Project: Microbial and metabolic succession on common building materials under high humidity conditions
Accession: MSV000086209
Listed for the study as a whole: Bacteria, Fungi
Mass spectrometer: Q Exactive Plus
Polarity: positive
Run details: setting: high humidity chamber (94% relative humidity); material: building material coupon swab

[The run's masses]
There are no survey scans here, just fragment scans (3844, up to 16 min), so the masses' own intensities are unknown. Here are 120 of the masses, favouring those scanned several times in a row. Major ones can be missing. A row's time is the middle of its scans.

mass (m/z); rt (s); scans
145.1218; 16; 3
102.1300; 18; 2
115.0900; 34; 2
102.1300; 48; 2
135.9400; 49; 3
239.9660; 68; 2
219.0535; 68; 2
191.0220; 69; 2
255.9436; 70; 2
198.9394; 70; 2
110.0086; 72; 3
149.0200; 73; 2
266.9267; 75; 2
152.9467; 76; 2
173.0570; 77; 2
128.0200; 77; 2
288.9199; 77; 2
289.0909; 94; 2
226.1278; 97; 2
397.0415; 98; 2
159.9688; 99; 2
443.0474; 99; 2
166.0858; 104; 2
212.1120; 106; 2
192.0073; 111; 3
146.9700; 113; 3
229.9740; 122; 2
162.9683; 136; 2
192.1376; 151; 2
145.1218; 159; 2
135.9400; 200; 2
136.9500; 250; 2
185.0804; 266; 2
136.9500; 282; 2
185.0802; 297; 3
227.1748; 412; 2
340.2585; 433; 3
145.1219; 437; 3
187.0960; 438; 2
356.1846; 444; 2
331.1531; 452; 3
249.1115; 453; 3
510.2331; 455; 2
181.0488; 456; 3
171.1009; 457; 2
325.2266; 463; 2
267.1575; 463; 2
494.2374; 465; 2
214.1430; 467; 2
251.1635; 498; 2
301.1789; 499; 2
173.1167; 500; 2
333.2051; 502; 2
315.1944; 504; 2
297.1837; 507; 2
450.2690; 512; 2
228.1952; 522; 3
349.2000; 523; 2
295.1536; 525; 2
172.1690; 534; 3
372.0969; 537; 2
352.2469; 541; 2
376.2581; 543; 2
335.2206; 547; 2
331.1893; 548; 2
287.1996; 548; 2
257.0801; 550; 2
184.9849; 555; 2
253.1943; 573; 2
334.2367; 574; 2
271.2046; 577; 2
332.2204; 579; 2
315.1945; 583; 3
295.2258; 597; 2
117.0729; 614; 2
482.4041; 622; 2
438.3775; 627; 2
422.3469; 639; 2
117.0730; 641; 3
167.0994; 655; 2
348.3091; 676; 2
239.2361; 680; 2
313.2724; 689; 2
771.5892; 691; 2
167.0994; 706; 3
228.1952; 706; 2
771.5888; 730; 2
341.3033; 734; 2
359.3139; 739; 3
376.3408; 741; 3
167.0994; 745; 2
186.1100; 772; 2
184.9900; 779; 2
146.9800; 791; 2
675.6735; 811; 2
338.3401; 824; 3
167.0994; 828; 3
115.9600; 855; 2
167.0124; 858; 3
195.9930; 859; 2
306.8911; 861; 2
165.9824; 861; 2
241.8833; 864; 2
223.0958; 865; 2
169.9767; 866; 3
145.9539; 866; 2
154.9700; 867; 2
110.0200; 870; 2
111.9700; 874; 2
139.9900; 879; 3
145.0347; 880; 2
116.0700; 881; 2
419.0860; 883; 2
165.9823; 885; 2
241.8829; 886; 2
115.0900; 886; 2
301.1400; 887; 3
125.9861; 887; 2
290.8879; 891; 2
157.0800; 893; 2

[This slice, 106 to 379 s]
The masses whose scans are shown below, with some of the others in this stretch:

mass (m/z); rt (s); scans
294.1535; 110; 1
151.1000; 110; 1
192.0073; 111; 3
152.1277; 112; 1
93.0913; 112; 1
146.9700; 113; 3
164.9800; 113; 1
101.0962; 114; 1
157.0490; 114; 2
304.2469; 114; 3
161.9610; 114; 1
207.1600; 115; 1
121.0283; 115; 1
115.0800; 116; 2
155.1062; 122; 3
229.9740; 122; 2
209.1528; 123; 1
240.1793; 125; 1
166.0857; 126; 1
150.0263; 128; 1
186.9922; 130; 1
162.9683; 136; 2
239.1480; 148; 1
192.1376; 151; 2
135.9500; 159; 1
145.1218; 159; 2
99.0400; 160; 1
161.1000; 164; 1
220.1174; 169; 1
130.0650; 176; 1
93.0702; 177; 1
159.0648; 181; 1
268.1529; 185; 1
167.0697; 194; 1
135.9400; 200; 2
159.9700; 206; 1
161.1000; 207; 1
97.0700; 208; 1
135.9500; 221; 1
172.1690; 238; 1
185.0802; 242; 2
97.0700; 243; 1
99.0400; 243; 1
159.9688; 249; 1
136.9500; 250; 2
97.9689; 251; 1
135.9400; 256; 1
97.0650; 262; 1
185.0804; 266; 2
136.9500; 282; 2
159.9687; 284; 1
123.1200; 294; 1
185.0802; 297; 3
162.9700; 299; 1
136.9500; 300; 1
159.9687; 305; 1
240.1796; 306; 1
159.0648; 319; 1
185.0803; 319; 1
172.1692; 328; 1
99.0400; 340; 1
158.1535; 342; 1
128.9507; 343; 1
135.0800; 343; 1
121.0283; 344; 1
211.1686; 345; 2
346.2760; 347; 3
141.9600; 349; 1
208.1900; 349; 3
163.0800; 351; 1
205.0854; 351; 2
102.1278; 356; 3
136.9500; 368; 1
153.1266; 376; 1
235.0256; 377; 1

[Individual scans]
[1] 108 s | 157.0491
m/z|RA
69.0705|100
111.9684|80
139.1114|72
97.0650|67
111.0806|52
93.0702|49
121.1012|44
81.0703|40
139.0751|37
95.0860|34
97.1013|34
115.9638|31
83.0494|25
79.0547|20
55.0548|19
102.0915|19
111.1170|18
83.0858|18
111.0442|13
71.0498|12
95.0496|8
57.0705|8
The ion is C7H9O4+. This scan alone may not settle the call.

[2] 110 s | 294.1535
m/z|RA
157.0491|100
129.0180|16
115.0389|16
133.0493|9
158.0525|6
Likely Triethyl citrate, CCOC(=O)CC(O)(CC(=O)OCC)C(=O)OCC (C12H20O7, [M+NH4]+). Estimated probability 0.88. Class: Carboxylic acids and derivatives.
Ranked candidates for C12H20O7 [M+NH4]+:
- Triethyl citrate, CCOC(=O)CC(O)(CC(=O)OCC)C(=O)OCC (88%)
- other (12%)
Peaks:
- 157.0491 C7H9O4+
- 133.0493 C5H9O4+
- 129.0180 C5H5O4+
- 115.0389 C5H7O3+

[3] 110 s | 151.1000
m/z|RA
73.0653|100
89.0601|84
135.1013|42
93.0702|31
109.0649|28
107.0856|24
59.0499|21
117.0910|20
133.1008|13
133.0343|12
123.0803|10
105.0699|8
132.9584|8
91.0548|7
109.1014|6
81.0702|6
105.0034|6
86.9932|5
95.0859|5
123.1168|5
By mass alone: 123.0803 C8H11O+, 109.1014 C8H13+, 109.0649 C7H9O+, 107.0856 C8H11+, 105.0699 C8H9+, 93.0702 C7H9+, 91.0548 C7H7+, 81.0702 C6H9+.

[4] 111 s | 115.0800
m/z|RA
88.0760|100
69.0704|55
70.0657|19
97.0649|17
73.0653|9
Unknown.

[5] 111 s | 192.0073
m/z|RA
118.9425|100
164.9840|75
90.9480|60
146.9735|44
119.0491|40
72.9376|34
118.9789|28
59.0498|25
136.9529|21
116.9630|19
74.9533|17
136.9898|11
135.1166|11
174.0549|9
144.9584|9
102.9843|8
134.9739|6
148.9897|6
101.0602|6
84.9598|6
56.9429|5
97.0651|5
Likely inorganic or metal-containing ion. Estimated probability 0.80.

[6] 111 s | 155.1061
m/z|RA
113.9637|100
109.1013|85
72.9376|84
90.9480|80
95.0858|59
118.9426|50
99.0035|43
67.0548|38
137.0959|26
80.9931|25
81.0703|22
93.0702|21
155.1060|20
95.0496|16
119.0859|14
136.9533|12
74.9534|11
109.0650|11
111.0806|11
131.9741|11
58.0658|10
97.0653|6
Ion C9H15O2+, likely [M+H]+ of C9H14O2; structure open. Some main peaks are unassigned, so the spectrum may be mixed.

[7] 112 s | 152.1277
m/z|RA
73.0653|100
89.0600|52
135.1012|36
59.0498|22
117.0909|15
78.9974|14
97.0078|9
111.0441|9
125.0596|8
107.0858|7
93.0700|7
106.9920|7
[M+NH4]+ of C6H14O3; a weak lead is 2-(2-Ethoxyethoxy)ethanol, CCOCCOCCO or something close to it. Estimated probability 0.51. Class: Organooxygen compounds.
Ranked candidates for C6H14O3 [M+NH4]+:
- 2-(2-Ethoxyethoxy)ethanol, CCOCCOCCO (39%)
- other (61%)
Peaks:
- 135.1012 C6H15O3+ loss of NH3
- 117.0909 C6H13O2+ loss of H2O + NH3
- 89.0600 C4H9O2+
- 73.0653 C4H9O+
- 59.0498 C3H7O+

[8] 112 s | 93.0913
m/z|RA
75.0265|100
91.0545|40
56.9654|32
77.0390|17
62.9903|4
Unassigned.

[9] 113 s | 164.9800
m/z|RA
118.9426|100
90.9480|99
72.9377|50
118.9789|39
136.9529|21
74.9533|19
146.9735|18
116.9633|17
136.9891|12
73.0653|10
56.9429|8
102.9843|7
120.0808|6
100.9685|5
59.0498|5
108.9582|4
Likely inorganic or metal-containing ion. Estimated probability 0.80.

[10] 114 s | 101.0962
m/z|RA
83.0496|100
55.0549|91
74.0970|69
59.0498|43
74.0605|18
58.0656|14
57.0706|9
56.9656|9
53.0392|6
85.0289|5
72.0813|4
Ion C6H13O+, likely [M+H]+ of C6H12O; structure open.

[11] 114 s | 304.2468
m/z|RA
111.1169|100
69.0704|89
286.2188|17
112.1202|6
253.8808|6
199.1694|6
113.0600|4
Likely 2,2,4-Trimethyl-1,3-pentadienol diisobutyrate, CC(C)C(=O)OCC(C)(C)C(OC(=O)C(C)C)C(C)C (C16H30O4, [M+NH4]+). Estimated probability 0.88. Class: Carboxylic acids and derivatives.
Ranked candidates for C16H30O4 [M+NH4]+:
- 2,2,4-Trimethyl-1,3-pentadienol diisobutyrate, CC(C)C(=O)OCC(C)(C)C(OC(=O)C(C)C)C(C)C (88%)
- other (12%)
Peaks:
- 199.1694 C12H23O2+
- 113.0600 C6H9O2+
- 111.1169 C8H15+
- 69.0704 C5H9+

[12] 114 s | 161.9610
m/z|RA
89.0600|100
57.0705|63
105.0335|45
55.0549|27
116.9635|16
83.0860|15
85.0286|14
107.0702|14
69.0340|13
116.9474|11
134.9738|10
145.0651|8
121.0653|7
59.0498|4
No confident match or formula.

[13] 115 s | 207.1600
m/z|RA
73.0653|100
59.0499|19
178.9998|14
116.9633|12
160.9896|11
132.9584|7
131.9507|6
By mass alone: 73.0653 C4H9O+, 59.0499 C3H7O+.

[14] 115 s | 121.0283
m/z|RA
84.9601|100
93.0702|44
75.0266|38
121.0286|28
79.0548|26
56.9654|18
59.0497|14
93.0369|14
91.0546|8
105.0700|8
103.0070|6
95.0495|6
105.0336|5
Best ion formula, uncertain: C7H5O2+. This scan alone may not settle the call. Some main peaks are unassigned, so the spectrum may be mixed.

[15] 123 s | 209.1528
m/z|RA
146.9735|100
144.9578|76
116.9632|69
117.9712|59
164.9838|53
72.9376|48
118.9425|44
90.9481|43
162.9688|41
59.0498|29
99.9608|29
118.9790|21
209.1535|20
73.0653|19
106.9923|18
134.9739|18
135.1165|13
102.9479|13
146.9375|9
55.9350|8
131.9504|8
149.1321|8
Ion C13H21O2+, likely [M+H]+ of C13H20O2; structure open. Some main peaks are unassigned, so the spectrum may be mixed.

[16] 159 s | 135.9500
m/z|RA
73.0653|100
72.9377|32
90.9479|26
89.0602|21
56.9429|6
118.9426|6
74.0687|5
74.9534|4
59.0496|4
Not annotated.

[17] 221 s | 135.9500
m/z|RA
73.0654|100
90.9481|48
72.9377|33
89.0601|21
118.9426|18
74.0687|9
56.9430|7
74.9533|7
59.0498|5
Unassigned.

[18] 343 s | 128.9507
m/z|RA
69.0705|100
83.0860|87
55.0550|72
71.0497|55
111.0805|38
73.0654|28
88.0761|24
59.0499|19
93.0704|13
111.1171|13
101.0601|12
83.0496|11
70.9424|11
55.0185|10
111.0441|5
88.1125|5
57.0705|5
Unassigned.

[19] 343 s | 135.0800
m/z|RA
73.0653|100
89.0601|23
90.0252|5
The ion is C9H11O+.

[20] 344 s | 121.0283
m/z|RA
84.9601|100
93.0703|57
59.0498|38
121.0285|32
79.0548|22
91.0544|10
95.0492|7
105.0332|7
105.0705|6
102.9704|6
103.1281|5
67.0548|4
Best ion formula, uncertain: C7H5O2+. This scan alone may not settle the call. Some main peaks are unassigned, so the spectrum may be mixed.

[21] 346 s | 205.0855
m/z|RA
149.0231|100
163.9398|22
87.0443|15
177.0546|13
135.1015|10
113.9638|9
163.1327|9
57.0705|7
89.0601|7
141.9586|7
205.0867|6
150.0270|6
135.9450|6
The ion is C12H13O3+. This scan alone may not settle the call. Estimated probability 0.98.
Ranked candidates for C12H14O4 [M+H-H2O]+:
- Monobutyl phthalate, CCCCOC(=O)c1ccccc1C(=O)O (15%)
- Diethyl phthalate, CCOC(=O)c1ccccc1C(=O)OCC (3%)
- other (82%)
Peaks:
- 205.0867 precursor
- 177.0546 C10H9O3+ loss of C2H4
- 149.0231 C8H5O3+ loss of C4H8
- 87.0443 C4H7O2+
- 57.0705 C4H9+

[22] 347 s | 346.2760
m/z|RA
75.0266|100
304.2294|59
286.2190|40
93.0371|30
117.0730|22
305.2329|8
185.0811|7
Precursor loses C3H6 to 304.2294. Ranked ion formulas (unconfirmed): C19H40NO2S+, score 0.21.

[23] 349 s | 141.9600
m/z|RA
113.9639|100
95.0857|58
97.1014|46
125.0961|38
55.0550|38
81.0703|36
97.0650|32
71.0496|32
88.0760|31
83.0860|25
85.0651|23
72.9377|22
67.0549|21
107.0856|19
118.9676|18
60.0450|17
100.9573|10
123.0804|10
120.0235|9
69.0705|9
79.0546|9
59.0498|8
Not annotated.

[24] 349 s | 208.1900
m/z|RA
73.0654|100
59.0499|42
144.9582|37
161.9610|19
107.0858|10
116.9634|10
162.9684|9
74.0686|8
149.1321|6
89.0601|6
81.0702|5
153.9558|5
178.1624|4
Ion C10H26NO3+, likely [M+NH4]+ of C10H22O3; structure open. This scan alone may not settle the call. Estimated probability 0.78.
Peaks:
- 107.0858 C8H11+
- 89.0601 C4H9O2+
- 81.0702 C6H9+
- 73.0654 C4H9O+
- 59.0499 C3H7O+

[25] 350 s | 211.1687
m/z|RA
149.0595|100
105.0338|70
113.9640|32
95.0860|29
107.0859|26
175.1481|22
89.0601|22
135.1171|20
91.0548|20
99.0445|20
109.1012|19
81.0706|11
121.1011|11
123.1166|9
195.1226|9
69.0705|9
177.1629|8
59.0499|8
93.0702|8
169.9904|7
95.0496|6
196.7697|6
Ion C13H23O2+, likely [M+H]+ of C13H22O2; structure open.

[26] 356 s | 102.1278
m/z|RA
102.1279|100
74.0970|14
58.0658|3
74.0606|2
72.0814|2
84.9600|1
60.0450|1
Ion C6H16N+, likely [M+H]+ of C6H15N; structure open. Estimated probability 0.89. Class: Organonitrogen compounds.
Ranked candidates for C6H15N [M+H]+:
- Triethylamine, CCN(CC)CC (57%)
- other (43%)
Peaks:
- 102.1279 precursor
- 74.0970 C4H12N+ loss of C2H4
- 72.0814 C4H10N+ loss of C2H6
- 58.0658 C3H8N+ loss of C3H8

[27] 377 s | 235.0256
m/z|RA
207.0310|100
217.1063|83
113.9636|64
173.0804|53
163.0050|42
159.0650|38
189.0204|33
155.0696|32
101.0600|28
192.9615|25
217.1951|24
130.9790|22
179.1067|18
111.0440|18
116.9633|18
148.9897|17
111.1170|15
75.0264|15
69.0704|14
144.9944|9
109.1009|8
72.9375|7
Likely iron adduct ion: FeC7H15O5+. Estimated probability 0.90.

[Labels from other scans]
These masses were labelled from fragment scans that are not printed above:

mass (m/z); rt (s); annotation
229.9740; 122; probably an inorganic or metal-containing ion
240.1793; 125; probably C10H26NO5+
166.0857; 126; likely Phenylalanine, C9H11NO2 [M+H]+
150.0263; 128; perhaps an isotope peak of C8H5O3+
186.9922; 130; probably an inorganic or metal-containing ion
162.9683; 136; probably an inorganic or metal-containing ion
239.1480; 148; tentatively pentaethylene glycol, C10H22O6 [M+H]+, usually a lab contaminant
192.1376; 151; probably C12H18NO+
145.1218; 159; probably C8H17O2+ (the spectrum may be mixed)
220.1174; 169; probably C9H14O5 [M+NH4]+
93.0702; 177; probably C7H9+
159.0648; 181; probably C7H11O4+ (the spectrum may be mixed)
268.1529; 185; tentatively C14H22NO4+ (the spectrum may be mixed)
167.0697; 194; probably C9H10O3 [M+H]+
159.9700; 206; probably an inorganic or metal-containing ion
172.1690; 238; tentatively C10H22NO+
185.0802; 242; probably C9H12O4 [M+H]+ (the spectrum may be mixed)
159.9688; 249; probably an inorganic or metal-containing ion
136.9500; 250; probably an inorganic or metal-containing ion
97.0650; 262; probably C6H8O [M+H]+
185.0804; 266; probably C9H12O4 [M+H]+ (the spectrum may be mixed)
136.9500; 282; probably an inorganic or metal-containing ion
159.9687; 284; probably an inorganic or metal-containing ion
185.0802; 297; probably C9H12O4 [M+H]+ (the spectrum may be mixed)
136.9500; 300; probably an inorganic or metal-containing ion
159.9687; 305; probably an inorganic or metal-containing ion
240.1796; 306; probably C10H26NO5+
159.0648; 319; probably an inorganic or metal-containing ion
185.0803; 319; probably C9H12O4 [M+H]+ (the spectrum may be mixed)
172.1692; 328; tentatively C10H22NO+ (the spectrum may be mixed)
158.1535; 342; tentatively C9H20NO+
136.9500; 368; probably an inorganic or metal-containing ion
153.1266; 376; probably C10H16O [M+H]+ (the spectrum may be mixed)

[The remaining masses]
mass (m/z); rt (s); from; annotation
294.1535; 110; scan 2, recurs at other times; likely Triethyl citrate, C12H20O7 [M+NH4]+, usually a lab contaminant (perhaps background, or a peak's tail)
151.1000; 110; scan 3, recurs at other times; unknown (perhaps background, or a peak's tail)
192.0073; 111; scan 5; probably an inorganic or metal-containing ion
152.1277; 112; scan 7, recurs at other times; tentatively 2-(2-Ethoxyethoxy)ethanol or an isomer, C6H14O3 [M+NH4]+, usually a lab contaminant (perhaps background, or a peak's tail)
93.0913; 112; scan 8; unknown
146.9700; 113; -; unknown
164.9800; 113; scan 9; probably an inorganic or metal-containing ion
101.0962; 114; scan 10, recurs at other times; probably C6H12O [M+H]+ (perhaps background, or a peak's tail)
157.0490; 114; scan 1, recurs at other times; probably C7H9O4+ (perhaps background, or a peak's tail)
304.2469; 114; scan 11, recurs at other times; likely 2,2,4-Trimethyl-1,3-pentadienol diisobutyrate, C16H30O4 [M+NH4]+, usually a lab contaminant (perhaps background, or a peak's tail)
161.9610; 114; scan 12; unknown
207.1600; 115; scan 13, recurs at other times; unknown (perhaps background, or a peak's tail)
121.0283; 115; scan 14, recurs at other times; tentatively C7H5O2+ (the spectrum may be mixed) (perhaps background, or a peak's tail)
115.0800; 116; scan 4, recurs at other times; unknown (perhaps background, or a peak's tail)
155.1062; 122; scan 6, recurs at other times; probably C9H14O2 [M+H]+ (the spectrum may be mixed) (perhaps background, or a peak's tail)
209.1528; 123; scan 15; probably C13H20O2 [M+H]+ (the spectrum may be mixed)
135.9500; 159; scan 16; unknown
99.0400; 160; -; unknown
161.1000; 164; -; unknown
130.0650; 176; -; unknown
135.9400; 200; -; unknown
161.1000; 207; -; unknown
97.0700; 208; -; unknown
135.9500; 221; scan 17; unknown
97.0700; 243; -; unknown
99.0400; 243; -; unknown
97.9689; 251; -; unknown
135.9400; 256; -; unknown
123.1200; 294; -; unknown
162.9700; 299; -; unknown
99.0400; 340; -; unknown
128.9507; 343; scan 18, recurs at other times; unknown (perhaps background, or a peak's tail)
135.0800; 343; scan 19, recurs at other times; probably C9H11O+ (perhaps background, or a peak's tail)
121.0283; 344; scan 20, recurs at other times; tentatively C7H5O2+ (the spectrum may be mixed) (perhaps background, or a peak's tail)
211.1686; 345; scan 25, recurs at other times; probably C13H22O2 [M+H]+ (perhaps background, or a peak's tail)
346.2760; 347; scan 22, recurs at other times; unknown (perhaps background, or a peak's tail)
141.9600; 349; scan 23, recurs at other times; unknown (perhaps background, or a peak's tail)
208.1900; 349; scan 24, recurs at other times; probably C10H22O3 [M+NH4]+ (perhaps background, or a peak's tail)
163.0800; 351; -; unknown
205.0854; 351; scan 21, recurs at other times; probably C12H13O3+ (perhaps background, or a peak's tail)
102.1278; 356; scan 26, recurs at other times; probably C6H15N [M+H]+ (perhaps background, or a peak's tail)
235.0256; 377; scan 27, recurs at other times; probably an iron adduct ion (perhaps background, or a peak's tail)